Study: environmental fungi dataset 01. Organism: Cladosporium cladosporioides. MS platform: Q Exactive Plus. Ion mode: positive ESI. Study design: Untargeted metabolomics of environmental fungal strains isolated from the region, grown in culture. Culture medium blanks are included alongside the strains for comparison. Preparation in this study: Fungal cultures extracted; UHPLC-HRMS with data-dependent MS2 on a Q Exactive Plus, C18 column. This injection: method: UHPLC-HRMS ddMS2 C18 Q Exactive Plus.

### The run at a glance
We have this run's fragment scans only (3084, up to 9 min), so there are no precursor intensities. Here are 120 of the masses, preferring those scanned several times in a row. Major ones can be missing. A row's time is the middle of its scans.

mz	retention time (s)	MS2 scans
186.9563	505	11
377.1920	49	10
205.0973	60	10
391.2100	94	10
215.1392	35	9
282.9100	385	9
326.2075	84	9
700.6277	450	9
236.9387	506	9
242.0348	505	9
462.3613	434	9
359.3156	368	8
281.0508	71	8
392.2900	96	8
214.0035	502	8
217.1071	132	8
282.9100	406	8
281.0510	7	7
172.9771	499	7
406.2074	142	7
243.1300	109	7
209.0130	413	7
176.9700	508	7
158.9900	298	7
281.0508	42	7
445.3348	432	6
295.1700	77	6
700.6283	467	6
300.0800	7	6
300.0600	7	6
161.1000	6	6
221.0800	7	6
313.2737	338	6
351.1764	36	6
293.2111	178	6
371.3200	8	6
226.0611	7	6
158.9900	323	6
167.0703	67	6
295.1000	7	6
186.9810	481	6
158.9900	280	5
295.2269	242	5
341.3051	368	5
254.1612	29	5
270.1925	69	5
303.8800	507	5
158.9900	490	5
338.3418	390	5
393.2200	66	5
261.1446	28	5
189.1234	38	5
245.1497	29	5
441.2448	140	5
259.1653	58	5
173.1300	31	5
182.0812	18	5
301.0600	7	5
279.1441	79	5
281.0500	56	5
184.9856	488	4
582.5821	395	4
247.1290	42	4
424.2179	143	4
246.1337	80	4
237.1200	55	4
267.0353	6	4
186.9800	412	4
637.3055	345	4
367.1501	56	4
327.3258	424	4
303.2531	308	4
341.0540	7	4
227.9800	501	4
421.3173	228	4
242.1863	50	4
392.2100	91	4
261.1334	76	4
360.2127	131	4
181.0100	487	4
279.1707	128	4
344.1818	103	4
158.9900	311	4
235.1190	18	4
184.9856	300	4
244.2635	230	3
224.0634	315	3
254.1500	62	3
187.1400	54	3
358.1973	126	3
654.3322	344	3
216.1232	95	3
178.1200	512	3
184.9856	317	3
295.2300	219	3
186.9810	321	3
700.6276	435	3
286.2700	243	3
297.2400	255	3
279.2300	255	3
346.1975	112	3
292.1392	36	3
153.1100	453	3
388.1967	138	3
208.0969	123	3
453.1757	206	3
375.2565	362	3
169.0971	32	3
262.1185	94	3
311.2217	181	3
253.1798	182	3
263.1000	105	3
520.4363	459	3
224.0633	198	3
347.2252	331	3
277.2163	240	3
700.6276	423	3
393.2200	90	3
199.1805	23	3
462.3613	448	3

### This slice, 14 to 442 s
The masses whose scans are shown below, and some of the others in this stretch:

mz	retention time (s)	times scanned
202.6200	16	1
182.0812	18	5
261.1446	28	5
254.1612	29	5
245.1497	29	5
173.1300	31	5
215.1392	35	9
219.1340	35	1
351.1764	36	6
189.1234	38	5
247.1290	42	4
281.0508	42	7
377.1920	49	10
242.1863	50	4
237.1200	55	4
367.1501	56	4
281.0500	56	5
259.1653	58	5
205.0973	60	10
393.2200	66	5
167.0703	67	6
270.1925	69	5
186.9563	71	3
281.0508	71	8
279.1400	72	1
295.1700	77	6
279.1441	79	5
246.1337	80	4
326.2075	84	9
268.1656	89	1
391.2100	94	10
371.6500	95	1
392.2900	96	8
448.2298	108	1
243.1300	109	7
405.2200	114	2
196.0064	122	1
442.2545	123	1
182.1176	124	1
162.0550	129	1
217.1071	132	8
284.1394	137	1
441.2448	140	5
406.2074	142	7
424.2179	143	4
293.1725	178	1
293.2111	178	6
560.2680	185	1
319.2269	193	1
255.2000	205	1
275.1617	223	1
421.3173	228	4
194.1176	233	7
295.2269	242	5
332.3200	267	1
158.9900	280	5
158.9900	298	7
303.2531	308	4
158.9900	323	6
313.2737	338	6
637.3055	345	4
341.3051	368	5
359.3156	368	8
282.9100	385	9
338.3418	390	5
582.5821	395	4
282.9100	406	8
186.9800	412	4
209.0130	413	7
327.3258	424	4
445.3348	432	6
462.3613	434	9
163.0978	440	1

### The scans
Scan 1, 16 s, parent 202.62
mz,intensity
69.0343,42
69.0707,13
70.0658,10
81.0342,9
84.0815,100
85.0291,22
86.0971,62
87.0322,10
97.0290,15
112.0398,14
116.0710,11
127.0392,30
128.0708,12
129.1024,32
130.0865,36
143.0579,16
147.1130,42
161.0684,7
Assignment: No annotation.

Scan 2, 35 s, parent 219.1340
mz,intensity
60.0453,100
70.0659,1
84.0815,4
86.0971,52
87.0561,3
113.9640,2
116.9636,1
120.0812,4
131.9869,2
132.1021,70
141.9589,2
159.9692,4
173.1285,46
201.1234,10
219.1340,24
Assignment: Neutral formula C9H18N2O4 ([M+H]+); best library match Serylleucine, SMILES CC(C)CC(NC(=O)C(N)CO)C(=O)O. A positional isomer or stereoisomer could give the same spectrum.
Annotated peaks: 60.0453 = C2H6NO+ | 70.0659 = C4H8N+ | 86.0971 = C5H12N+ | 87.0561 = C3H7N2O+ | 132.1021 = C6H14NO2+ | 173.1285 = C8H17N2O2+ | 201.1234 = C9H17N2O3+ | 219.1340 = C9H19N2O4+ (precursor)

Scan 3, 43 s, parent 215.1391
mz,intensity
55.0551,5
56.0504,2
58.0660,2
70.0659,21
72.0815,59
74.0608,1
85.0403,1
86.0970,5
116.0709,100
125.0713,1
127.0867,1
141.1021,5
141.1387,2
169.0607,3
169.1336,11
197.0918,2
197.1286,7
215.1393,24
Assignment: C10H18N2O3, seen as [M+H]+. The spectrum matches Valylproline, CC(C)C(N)C(=O)N1CCCC1C(=O)O (MSI level 2).
Annotated peaks: 55.0551 = C4H7+ | 70.0659 = C4H8N+ pyrrolinium (proline/pyrrolidine immonium) | 72.0815 = C4H10N+ valine immonium | 74.0608 = C3H8NO+ | 86.0970 = C5H12N+ | 116.0709 = C5H10NO2+ (*N1CCCC1C(=O)O) | 125.0713 = C6H9N2O+ | 127.0867 = C6H11N2O+ | 215.1393 = C10H19N2O3+ (precursor)

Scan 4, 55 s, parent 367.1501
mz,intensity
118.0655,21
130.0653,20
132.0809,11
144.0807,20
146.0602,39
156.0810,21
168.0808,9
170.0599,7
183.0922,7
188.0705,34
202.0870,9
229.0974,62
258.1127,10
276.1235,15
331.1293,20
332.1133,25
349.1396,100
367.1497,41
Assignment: Ion C17H23N2O7+; neutral C17H22N2O7, RDBE 8; structure open.
Annotated peaks: 118.0655 = C8H8N+ | 130.0653 = C9H8N+ | 132.0809 = C9H10N+ | 144.0807 = C10H10N+ | 146.0602 = C9H8NO+ | 156.0810 = C11H10N+ | 168.0808 = C12H10N+ | 170.0599 = C11H8NO+ | 183.0922 = C12H11N2+ | 188.0705 = C11H10NO2+ | 202.0870 = C12H12NO2+ | 229.0974 = C13H13N2O2+ | 258.1127 = C15H16NO3+ | 276.1235 = C15H18NO4+ | 331.1293 = C17H19N2O5+ | 332.1133 = C17H18NO6+ | 349.1396 = C17H21N2O6+ | 367.1497 = C17H23N2O7+ (precursor)

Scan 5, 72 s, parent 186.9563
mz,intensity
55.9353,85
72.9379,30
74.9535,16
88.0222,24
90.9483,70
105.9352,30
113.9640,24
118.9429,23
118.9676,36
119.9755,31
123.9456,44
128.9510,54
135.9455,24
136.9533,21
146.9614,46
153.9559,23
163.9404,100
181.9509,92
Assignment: Likely inorganic or metal-containing ion. Estimated probability 0.80.

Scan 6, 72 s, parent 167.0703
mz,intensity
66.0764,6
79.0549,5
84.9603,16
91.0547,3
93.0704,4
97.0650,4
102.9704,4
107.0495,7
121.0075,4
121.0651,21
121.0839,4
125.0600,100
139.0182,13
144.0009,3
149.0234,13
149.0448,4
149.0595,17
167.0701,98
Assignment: Unknown.

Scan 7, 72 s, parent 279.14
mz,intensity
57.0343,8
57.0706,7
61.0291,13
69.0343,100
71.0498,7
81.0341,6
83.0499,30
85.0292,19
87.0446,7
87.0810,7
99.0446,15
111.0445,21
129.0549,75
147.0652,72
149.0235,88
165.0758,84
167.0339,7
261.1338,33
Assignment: Not annotated.

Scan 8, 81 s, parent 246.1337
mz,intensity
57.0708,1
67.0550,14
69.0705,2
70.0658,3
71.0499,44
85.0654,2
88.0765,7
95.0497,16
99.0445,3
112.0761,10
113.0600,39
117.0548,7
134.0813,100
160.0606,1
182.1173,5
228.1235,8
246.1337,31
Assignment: Not annotated.

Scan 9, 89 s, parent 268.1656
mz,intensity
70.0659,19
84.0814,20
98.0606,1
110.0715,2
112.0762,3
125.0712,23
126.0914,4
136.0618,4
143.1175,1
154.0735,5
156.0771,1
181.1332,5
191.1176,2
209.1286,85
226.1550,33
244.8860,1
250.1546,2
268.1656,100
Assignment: No annotation.

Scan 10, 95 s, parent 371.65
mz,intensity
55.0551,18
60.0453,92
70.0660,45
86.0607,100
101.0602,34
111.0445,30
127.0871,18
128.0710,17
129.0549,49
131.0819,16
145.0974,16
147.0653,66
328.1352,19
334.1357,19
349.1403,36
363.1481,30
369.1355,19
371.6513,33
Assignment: Unassigned.

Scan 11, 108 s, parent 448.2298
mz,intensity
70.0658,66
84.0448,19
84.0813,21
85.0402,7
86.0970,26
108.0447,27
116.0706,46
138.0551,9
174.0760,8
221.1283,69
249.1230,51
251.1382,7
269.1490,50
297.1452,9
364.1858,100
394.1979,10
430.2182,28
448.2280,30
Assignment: No confident match or formula.

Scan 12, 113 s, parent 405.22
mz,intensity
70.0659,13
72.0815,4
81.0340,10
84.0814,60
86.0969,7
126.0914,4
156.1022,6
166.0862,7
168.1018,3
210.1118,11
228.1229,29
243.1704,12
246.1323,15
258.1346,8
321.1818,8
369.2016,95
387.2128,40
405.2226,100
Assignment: Not annotated.

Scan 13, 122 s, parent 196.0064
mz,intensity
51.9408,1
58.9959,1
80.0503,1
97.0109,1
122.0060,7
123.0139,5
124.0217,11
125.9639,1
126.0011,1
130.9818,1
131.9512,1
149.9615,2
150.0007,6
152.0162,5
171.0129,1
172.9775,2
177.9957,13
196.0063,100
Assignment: Unknown.

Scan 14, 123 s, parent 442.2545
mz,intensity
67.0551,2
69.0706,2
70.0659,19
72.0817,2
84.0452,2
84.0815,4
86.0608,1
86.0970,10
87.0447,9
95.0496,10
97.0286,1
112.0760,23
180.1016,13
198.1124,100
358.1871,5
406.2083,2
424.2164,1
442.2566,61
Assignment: Not annotated.

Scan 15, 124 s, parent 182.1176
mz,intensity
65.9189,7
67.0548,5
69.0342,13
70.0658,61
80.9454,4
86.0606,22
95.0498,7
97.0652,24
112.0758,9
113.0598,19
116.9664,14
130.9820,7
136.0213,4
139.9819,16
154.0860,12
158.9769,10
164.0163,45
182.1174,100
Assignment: Unassigned.

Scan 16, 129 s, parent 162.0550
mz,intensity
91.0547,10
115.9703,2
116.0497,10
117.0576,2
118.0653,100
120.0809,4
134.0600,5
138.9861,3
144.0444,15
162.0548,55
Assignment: Neutral formula C9H7NO2 ([M+H]+); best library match Indole-3-carboxylic acid, SMILES O=C(O)c1c[nH]c2ccccc12.
Annotated peaks: 91.0547 = C7H7+ | 116.0497 = C8H6N+ | 118.0653 = C8H8N+ | 134.0600 = C8H8NO+ | 144.0444 = C9H6NO+ | 162.0548 = C9H8NO2+ (precursor)

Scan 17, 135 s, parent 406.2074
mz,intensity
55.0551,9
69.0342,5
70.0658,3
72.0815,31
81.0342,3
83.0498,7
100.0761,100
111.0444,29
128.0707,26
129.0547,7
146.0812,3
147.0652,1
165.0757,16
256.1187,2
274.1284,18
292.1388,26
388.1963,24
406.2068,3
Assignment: No annotation.

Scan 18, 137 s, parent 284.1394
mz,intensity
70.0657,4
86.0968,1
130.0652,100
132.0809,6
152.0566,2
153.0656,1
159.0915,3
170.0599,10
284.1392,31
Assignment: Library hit: cyclo(L-Trp-L-Pro); C16H17N3O2; [M+H]+; O=C1NC(Cc2c[nH]c3ccccc23)C(=O)N2CCCC12.
Annotated peaks: 70.0657 = C4H8N+ pyrrolinium (proline/pyrrolidine immonium) | 130.0652 = C9H8N+ indolylmethyl (quinolinium) | 132.0809 = C9H10N+ (*Cc1c[nH]c2ccccc12) | 153.0656 = C7H9N2O2+ (*C1NC(=O)C2CCCN2C1=O) | 159.0915 = C10H11N2+ tryptophan immonium | 170.0599 = C11H8NO+ | 284.1392 = C16H18N3O2+ (precursor)

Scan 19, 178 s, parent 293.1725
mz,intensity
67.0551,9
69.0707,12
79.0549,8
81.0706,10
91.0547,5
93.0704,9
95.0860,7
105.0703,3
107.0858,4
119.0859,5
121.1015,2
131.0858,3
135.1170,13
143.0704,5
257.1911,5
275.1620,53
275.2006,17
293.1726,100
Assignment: Not annotated.

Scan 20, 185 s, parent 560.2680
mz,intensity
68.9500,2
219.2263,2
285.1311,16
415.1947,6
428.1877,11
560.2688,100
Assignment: No annotation.

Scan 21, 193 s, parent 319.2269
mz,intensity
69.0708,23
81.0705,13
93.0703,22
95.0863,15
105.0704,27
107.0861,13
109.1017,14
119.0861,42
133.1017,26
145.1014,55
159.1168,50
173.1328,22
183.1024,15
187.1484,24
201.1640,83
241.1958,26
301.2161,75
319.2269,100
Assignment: [M+H]+ of C20H30O3; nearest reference CC1=CC(=O)C(=O)C(C)CC(CO)C(C)CC2C=C(C)C2CC1, or a close isomer. The isomer 7-hydroxy-10-(hydroxymethyl)-4,8,11,15-tetramethylbicyclo[11.2.0]pentadeca-4,8,14-trien-6-one (CC1=CC(=O)C(O)C(C)=CC(CO)C(C)CC2C=C(C)C2CC1) fits about as well.
Annotated peaks: 69.0708 = C5H9+ | 81.0705 = C6H9+ | 93.0703 = C7H9+ | 95.0863 = C7H11+ | 105.0704 = C8H9+ | 107.0861 = C8H11+ | 109.1017 = C8H13+ | 119.0861 = C9H11+ | 133.1017 = C10H13+ | 145.1014 = C11H13+ | 159.1168 = C12H15+ | 173.1328 = C13H17+ | 187.1484 = C14H19+ | 201.1640 = C15H21+ | 319.2269 = C20H31O3+ (precursor)

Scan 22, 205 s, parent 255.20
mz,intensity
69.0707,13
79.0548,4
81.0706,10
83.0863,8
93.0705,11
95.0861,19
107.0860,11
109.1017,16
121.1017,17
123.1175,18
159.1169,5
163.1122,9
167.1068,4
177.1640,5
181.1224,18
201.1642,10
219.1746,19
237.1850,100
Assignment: No confident match or formula.

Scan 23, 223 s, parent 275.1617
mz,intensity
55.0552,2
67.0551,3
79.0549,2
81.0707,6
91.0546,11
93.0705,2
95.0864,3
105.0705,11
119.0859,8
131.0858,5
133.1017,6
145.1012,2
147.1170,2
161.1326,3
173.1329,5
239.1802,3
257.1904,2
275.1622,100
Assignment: Unassigned.

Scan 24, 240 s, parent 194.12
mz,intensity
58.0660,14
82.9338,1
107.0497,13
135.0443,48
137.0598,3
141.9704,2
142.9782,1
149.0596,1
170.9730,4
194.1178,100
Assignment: Not annotated.

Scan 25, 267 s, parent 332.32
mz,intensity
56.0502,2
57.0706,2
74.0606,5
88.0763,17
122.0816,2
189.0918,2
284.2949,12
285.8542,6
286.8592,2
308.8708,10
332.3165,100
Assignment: No confident match or formula.

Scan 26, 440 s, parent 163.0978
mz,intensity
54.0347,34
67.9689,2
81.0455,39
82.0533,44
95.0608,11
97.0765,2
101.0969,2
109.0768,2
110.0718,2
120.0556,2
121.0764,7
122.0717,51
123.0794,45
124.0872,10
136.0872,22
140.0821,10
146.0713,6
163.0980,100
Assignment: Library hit: CCc1noc(C2CN=CNC2)n1; C8H12N4O; [M+H-H2O]+.
Annotated peaks: 54.0347 = C3H4N+ | 81.0455 = C4H5N2+ | 95.0608 = C5H7N2+ | 97.0765 = C5H9N2+ | 121.0764 = C7H9N2+ | 122.0717 = C6H8N3+ | 123.0794 = C6H9N3+• | 136.0872 = C7H10N3+ | 163.0980 = C8H11N4+ (precursor)

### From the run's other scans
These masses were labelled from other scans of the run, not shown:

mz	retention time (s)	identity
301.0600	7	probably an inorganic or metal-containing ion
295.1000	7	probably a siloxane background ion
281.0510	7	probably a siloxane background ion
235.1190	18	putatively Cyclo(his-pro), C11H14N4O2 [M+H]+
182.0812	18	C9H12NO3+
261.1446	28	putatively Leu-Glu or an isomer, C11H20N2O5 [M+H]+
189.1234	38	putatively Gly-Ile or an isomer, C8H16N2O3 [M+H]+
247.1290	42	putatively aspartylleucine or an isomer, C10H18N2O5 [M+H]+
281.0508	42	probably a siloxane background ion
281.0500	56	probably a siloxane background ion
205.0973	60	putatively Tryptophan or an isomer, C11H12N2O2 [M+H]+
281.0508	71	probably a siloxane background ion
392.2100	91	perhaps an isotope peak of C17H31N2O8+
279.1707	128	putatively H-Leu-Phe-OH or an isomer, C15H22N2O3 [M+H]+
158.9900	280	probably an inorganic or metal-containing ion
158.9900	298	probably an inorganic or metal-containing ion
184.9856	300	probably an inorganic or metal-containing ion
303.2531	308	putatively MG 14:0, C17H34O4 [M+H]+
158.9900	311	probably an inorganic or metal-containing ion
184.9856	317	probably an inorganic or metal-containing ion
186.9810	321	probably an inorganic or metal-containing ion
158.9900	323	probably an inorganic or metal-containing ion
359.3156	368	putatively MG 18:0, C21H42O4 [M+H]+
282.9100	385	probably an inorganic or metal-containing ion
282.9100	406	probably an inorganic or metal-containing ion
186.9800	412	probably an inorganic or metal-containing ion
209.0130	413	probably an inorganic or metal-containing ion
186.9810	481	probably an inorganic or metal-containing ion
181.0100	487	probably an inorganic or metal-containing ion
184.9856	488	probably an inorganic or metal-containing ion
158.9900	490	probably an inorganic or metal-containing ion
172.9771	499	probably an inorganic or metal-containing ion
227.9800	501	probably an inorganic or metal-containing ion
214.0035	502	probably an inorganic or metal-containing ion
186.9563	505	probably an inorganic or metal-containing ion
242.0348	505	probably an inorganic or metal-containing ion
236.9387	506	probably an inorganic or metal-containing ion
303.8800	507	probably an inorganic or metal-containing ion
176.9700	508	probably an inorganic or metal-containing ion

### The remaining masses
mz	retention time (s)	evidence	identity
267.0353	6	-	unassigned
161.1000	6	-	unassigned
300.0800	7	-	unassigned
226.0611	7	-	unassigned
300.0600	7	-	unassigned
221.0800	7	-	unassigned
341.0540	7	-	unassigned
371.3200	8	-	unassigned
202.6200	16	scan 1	unassigned
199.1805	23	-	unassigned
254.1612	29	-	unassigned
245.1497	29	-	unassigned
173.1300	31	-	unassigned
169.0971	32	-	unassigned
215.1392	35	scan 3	putatively Valylproline, C10H18N2O3 [M+H]+
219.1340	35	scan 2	putatively Serylleucine or an isomer, C9H18N2O4 [M+H]+
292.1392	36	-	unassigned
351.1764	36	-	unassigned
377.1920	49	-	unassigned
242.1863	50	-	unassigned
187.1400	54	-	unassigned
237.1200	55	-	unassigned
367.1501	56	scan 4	C17H23N2O7+
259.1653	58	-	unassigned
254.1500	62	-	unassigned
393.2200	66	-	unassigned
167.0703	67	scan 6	unassigned
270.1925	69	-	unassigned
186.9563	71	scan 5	probably an inorganic or metal-containing ion
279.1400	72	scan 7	unassigned
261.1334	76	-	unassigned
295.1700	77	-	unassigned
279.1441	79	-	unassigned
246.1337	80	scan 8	unassigned
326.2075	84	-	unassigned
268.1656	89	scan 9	unassigned
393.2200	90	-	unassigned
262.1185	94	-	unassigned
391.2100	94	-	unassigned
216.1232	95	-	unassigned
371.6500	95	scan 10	unassigned
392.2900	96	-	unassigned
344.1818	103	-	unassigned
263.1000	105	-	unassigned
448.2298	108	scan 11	unassigned
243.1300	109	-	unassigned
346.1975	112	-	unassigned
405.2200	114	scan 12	unassigned
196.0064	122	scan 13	unassigned
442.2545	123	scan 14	unassigned
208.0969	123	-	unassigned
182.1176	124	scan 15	unassigned
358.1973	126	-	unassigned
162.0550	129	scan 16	putatively Indole-3-carboxylic acid, C9H7NO2 [M+H]+
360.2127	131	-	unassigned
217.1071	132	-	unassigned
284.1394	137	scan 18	putatively cyclo(L-Trp-L-Pro), C16H17N3O2 [M+H]+
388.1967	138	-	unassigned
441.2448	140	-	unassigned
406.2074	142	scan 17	unassigned
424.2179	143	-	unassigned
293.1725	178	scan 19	unassigned
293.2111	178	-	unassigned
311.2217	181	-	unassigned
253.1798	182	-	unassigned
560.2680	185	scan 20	unassigned
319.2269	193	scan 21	tentatively CC1=CC(=O)C(=O)C(C)CC(CO)C(C)CC2C=C(C)C2CC1 or an isomer, C20H30O3 [M+H]+
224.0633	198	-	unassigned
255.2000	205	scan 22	unassigned
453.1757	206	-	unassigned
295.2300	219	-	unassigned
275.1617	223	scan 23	unassigned
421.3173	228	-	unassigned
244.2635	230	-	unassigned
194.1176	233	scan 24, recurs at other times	unassigned (perhaps background, or a peak's tail)
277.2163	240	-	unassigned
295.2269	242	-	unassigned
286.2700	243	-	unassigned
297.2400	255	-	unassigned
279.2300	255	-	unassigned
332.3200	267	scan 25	unassigned
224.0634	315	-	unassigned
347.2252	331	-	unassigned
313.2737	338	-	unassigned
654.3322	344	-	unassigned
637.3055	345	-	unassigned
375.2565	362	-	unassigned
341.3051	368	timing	probably [M+H-H2O]+ of the molecule that gives 359.3156 (putatively MG 18:0)
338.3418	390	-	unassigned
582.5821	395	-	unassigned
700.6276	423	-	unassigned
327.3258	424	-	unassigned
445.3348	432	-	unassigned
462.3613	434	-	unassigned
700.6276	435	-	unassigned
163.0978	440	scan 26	putatively CCc1noc(C2CN=CNC2)n1, C8H12N4O [M+H-H2O]+
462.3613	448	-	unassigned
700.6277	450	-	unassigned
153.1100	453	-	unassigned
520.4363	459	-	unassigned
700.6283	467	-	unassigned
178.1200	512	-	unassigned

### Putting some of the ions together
- At 368 s, 2 masses probably come from one molecule, putatively MG 18:0 (C21H42O4): 359.3156 [M+H]+ and 341.3051 [M+H-H2O]+.